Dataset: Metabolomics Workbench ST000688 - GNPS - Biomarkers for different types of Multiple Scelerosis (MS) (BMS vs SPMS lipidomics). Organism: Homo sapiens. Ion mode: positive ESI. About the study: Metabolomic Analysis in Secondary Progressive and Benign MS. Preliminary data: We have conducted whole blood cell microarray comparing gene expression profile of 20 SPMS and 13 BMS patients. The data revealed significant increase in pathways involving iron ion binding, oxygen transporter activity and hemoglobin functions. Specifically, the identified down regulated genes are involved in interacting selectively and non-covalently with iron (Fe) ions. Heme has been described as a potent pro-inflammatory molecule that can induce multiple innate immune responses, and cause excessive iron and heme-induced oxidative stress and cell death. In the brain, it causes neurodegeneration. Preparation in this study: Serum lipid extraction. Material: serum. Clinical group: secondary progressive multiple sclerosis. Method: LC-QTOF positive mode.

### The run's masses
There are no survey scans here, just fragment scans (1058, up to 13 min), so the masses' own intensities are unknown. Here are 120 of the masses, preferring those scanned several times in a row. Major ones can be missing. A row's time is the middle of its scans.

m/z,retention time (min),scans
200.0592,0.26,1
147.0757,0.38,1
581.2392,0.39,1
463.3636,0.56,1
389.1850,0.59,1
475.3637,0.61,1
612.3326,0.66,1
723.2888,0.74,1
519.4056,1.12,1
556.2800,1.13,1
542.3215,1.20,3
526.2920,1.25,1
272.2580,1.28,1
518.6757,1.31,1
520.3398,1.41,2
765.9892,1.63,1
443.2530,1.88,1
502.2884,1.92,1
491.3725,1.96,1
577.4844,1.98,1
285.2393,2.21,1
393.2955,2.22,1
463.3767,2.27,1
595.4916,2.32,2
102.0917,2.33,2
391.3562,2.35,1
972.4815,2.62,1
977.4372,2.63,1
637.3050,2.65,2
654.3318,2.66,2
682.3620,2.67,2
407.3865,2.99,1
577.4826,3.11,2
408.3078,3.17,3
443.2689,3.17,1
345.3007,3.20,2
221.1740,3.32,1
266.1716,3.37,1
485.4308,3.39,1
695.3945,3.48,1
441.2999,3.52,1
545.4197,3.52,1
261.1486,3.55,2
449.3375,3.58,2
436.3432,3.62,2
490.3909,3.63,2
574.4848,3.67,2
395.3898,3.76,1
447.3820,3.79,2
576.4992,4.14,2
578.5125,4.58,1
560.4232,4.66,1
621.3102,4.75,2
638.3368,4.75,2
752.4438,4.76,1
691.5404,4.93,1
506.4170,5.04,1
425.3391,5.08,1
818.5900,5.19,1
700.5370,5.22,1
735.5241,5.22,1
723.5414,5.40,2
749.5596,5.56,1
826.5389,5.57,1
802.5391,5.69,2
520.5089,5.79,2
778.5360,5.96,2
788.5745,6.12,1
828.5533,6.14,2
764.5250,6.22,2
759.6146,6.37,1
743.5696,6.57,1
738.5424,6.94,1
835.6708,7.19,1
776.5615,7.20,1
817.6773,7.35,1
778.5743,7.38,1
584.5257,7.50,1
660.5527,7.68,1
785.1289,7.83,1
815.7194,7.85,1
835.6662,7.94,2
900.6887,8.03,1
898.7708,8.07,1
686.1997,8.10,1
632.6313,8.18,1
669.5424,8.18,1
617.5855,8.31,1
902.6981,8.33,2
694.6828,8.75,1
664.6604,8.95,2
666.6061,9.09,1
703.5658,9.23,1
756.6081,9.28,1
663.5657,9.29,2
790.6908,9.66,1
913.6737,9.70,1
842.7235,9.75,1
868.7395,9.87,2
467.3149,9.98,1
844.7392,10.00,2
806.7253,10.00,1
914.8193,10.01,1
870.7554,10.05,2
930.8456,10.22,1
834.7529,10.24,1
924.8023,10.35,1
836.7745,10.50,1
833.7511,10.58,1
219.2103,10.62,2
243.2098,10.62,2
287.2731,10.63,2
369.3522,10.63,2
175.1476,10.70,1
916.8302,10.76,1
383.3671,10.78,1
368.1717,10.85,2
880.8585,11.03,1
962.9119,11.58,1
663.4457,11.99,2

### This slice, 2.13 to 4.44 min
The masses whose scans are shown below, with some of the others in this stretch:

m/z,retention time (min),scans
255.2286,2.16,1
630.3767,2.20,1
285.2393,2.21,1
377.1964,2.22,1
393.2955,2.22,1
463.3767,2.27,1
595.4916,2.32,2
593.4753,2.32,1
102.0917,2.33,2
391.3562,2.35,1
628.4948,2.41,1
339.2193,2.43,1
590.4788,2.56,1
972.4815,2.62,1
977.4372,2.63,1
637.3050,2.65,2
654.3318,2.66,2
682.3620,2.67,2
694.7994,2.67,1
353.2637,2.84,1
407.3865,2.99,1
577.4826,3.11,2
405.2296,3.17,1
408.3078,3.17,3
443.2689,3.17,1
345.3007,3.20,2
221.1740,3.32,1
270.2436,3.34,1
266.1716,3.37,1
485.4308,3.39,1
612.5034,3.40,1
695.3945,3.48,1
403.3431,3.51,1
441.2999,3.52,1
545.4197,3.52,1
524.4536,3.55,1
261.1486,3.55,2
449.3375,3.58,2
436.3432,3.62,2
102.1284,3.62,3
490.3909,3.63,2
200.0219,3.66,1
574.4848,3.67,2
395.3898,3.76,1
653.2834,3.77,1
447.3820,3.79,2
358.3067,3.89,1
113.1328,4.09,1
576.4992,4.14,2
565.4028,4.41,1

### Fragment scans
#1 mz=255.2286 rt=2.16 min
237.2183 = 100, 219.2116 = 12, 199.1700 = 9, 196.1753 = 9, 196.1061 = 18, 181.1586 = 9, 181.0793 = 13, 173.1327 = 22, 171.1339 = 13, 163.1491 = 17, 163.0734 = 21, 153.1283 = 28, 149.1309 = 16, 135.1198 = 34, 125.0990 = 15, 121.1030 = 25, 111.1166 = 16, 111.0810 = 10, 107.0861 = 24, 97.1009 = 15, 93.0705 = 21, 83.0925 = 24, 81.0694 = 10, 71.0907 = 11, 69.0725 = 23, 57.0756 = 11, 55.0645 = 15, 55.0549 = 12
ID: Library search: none. Formula: undetermined. Losses from the precursor: H2O to 237.2183. Small ions: 55.0549 C4H7+.

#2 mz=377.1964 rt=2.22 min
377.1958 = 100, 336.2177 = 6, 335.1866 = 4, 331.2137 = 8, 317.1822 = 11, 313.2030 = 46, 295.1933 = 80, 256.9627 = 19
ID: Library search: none. Tentative formulas, best first: C22H25N4O2+ 0.08.

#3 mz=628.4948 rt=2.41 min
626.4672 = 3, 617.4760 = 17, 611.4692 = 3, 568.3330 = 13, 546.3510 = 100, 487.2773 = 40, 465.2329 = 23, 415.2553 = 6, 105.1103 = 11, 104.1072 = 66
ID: Tentative composition C32H70NO10+.

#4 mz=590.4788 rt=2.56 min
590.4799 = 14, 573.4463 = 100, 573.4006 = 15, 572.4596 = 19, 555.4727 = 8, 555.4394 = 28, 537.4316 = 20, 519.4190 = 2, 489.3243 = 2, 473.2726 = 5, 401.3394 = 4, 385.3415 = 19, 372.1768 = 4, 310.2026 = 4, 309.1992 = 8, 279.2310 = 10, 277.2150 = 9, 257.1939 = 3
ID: Tentative composition C36H64NO5+.
Peak formulas, by exact mass: 277.2150: C18H29O2+; 279.2310: C18H31O2+; 401.3394: C27H45O2+; 537.4316: C36H57O3+; 555.4394: C36H59O4+; 573.4463: C36H61O5+; 590.4799: C36H64NO5+ precursor

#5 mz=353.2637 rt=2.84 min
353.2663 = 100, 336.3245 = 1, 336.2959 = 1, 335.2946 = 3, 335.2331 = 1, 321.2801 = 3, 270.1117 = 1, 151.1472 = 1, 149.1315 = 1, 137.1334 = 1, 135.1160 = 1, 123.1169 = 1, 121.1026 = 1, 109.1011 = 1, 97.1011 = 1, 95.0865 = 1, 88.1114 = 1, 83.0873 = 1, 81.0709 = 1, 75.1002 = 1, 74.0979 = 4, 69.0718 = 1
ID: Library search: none. Formula: undetermined. Small ions: 151.1472 C11H19+, 135.1160 C10H15+, 123.1169 C9H15+, 109.1011 C8H13+, 97.1011 C7H13+, 88.1114 C5H14N+.

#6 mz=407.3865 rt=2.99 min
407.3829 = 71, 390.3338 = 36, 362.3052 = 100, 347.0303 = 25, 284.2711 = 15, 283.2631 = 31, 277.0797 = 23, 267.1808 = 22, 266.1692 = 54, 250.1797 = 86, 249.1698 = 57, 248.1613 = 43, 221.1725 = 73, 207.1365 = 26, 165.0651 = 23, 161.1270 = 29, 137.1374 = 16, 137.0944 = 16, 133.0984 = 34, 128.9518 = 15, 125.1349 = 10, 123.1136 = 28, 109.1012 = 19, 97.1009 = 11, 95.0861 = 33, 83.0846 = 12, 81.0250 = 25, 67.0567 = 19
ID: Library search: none. Formula: undetermined. Small ions: 109.1012 C8H13+, 97.1009 C7H13+, 95.0861 C7H11+, 83.0846 C6H11+.

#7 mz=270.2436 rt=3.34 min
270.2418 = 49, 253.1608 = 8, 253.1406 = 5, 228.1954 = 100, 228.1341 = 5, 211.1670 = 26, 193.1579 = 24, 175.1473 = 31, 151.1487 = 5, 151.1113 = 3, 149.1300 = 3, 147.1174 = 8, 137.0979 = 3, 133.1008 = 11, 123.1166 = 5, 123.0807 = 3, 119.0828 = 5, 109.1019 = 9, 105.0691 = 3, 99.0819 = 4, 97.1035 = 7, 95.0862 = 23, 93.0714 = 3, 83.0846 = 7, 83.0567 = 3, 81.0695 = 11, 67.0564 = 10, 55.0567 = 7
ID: The ion is C16H32NO2+.
Peak formulas, by exact mass: 81.0695: C6H9+; 83.0846: C6H11+; 95.0862: C7H11+; 109.1019: C8H13+; 123.1166: C9H15+; 133.1008: C10H13+; 147.1174: C11H15+; 151.1487: C11H19+; 175.1473: C13H19+; 193.1579: C13H21O+; 228.1954: C13H26NO2+; 270.2418: C16H32NO2+ precursor

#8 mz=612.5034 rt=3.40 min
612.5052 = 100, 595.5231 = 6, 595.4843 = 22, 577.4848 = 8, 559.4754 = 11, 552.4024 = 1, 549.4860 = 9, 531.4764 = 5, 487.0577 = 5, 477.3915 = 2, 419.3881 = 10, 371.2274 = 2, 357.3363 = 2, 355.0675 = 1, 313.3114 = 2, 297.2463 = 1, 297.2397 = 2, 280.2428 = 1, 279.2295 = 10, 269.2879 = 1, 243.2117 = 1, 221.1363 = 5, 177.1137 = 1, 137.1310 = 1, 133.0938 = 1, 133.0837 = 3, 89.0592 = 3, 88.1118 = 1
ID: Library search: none. Formula: undetermined. Small ions: 89.0592 C4H9O2+, 88.1118 C5H14N+.

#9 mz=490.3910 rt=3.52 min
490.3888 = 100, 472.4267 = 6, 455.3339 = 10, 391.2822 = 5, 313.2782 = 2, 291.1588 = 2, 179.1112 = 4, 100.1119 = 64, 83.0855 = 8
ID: Likely formula C30H51NO4 ([M+H]+, ion C30H52NO4+).
Peak formulas, by exact mass: 83.0855: C6H11+; 100.1119: C6H14N+; 391.2822: C24H39O4+; 490.3888: C30H52NO4+ precursor

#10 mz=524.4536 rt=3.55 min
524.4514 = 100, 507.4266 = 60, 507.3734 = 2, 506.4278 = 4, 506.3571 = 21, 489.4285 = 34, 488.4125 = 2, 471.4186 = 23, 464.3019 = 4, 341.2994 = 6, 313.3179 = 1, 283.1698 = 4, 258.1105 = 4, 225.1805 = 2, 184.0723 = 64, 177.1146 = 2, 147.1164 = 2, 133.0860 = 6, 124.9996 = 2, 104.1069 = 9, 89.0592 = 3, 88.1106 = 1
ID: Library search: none. Formula: undetermined. Losses from the precursor: NH3 to 507.4266. Small ions: 104.1069 C5H14NO+, 89.0592 C4H9O2+.

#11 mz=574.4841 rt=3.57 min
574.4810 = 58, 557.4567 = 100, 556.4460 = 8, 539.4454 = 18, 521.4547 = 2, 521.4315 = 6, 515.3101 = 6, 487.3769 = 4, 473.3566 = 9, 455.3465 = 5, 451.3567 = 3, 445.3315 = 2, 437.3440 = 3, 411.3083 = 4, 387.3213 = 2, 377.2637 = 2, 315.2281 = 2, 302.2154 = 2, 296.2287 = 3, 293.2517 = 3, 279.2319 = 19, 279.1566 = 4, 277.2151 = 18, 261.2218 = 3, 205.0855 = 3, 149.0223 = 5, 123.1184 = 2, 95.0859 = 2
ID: The ion is C36H64NO4+.
Peak formulas, by exact mass: 149.0223: C8H5O3+; 277.2151: C18H29O2+; 279.1566: C16H23O4+; 279.2319: C18H31O2+; 487.3769: C31H51O4+; 521.4315: C36H57O2+; 539.4454: C36H59O3+; 557.4567: C36H61O4+; 574.4810: C36H64NO4+ precursor

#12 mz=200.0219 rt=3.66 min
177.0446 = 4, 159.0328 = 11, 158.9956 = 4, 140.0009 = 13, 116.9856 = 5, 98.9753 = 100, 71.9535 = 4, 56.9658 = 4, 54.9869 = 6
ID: Likely calcium adduct ion: CaC6H10NO4+.

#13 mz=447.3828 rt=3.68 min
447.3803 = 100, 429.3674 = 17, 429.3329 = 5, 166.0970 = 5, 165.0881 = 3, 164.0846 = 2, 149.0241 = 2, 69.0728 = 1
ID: The ion is C29H51O3+. A better scan would help confirm this.

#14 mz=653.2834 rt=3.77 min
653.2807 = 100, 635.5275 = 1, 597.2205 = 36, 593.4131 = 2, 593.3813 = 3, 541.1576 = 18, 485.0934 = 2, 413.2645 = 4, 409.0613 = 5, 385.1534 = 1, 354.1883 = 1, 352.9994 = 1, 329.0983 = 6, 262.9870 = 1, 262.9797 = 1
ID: Formula C36H39F3N2O6 ([M+H]+), rings plus double bonds: 17. No structure assigned.
Peak formulas, by exact mass: 485.0934: C24H16F3N2O6+; 541.1576: C28H24F3N2O6+; 597.2205: C32H32F3N2O6+; 653.2807: C36H40F3N2O6+ precursor

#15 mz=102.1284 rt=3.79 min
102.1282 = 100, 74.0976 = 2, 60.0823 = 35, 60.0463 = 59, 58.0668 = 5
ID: Tentative composition C6H16N+.

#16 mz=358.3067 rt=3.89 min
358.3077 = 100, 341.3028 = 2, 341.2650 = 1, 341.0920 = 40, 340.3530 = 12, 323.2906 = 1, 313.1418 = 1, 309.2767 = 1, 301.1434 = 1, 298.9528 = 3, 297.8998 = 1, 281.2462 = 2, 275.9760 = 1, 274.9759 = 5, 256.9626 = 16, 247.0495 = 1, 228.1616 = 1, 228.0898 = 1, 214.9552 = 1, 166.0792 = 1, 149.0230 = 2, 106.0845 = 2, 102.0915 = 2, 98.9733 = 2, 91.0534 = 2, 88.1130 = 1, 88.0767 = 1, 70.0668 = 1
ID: Tentative composition C22H41NNaO+. This ion alone may not settle the call.

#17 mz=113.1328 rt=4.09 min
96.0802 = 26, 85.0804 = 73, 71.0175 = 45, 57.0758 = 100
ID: Tentative composition C8H17+.

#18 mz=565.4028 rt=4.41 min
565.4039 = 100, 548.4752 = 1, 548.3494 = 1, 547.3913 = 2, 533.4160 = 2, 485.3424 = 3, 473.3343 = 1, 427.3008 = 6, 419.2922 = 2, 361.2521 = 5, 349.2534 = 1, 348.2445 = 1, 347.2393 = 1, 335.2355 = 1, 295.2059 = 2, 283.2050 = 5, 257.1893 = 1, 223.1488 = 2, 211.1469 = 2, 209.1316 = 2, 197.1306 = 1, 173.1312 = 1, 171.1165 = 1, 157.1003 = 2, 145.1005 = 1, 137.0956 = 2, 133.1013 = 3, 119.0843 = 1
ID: The ion is C40H53O2+. Class: Prenol lipids.
Peak formulas, by exact mass: 119.0843: C9H11+; 133.1013: C10H13+; 137.0956: C9H13O+; 145.1005: C11H13+; 157.1003: C12H13+; 171.1165: C13H15+; 173.1312: C13H17+; 197.1306: C15H17+; 209.1316: C16H17+; 211.1469: C16H19+; 223.1488: C17H19+; 257.1893: C18H25O+; 283.2050: C20H27O+; 295.2059: C21H27O+; 335.2355: C24H31O+; 348.2445: C25H32O+•; 349.2534: C25H33O+; 361.2521: C26H33O+; 419.2922: C29H39O2+; 427.3008: C31H39O+; 485.3424: C34H45O2+; 547.3913: C40H51O+; 565.4039: C40H53O2+ precursor

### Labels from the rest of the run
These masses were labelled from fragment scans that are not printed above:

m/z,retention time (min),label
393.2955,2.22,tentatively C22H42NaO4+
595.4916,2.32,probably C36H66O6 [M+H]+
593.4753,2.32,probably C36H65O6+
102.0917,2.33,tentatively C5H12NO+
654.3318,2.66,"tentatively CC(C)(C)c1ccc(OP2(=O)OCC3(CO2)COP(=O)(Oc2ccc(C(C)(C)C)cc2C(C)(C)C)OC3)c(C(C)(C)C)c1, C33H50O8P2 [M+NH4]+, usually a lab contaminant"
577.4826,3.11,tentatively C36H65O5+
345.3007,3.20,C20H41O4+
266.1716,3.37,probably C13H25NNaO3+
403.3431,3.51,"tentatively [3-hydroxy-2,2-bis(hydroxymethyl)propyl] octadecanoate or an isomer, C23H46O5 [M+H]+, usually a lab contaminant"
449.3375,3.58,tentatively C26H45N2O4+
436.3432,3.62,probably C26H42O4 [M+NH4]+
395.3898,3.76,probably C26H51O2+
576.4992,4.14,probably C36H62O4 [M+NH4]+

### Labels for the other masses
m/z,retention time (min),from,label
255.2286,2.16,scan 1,unassigned
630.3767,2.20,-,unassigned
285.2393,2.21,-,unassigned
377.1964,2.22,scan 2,unassigned
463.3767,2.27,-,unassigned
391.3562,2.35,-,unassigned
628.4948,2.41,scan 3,tentatively C32H70NO10+
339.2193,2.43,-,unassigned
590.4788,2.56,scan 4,tentatively C36H64NO5+
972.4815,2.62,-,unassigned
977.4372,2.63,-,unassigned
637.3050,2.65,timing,"probably [M+H]+ of the molecule that gives 654.3318 (C33H50O8P2), usually a lab contaminant"
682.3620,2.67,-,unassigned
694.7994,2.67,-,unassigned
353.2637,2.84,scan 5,unassigned
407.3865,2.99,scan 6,unassigned
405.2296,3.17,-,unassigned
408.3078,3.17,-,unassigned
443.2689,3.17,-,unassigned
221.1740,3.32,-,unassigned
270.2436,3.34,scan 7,C16H32NO2+
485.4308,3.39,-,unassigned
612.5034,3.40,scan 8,unassigned
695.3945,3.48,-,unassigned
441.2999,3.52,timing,"probably [M+K]+ of the molecule that gives 403.3431 (C23H46O5), usually a lab contaminant"
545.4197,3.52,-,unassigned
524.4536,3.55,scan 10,unassigned
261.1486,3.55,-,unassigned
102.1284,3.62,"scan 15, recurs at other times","tentatively C6H16N+ (perhaps background, or a peak's tail)"
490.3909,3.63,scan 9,probably C30H51NO4 [M+H]+
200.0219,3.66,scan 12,probably a calcium adduct ion
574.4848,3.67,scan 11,C36H64NO4+
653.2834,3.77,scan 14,probably C36H39F3N2O6 [M+H]+
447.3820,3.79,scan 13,probably C29H51O3+
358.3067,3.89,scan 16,tentatively C22H41NNaO+
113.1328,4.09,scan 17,tentatively C8H17+
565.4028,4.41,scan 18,C40H53O2+

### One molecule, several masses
- At 2.66 min, 2 masses probably come from one molecule, tentatively CC(C)(C)c1ccc(OP2(=O)OCC3(CO2)COP(=O)(Oc2ccc(C(C)(C)C)cc2C(C)(C)C)OC3)c(C(C)(C)C)c1 (C33H50O8P2), usually a lab contaminant: 654.3318 [M+NH4]+ and 637.3050 [M+H]+.
- At 3.51 min, 2 masses probably come from one molecule, tentatively [3-hydroxy-2,2-bis(hydroxymethyl)propyl] octadecanoate or an isomer (C23H46O5), usually a lab contaminant: 403.3431 [M+H]+ and 441.2999 [M+K]+.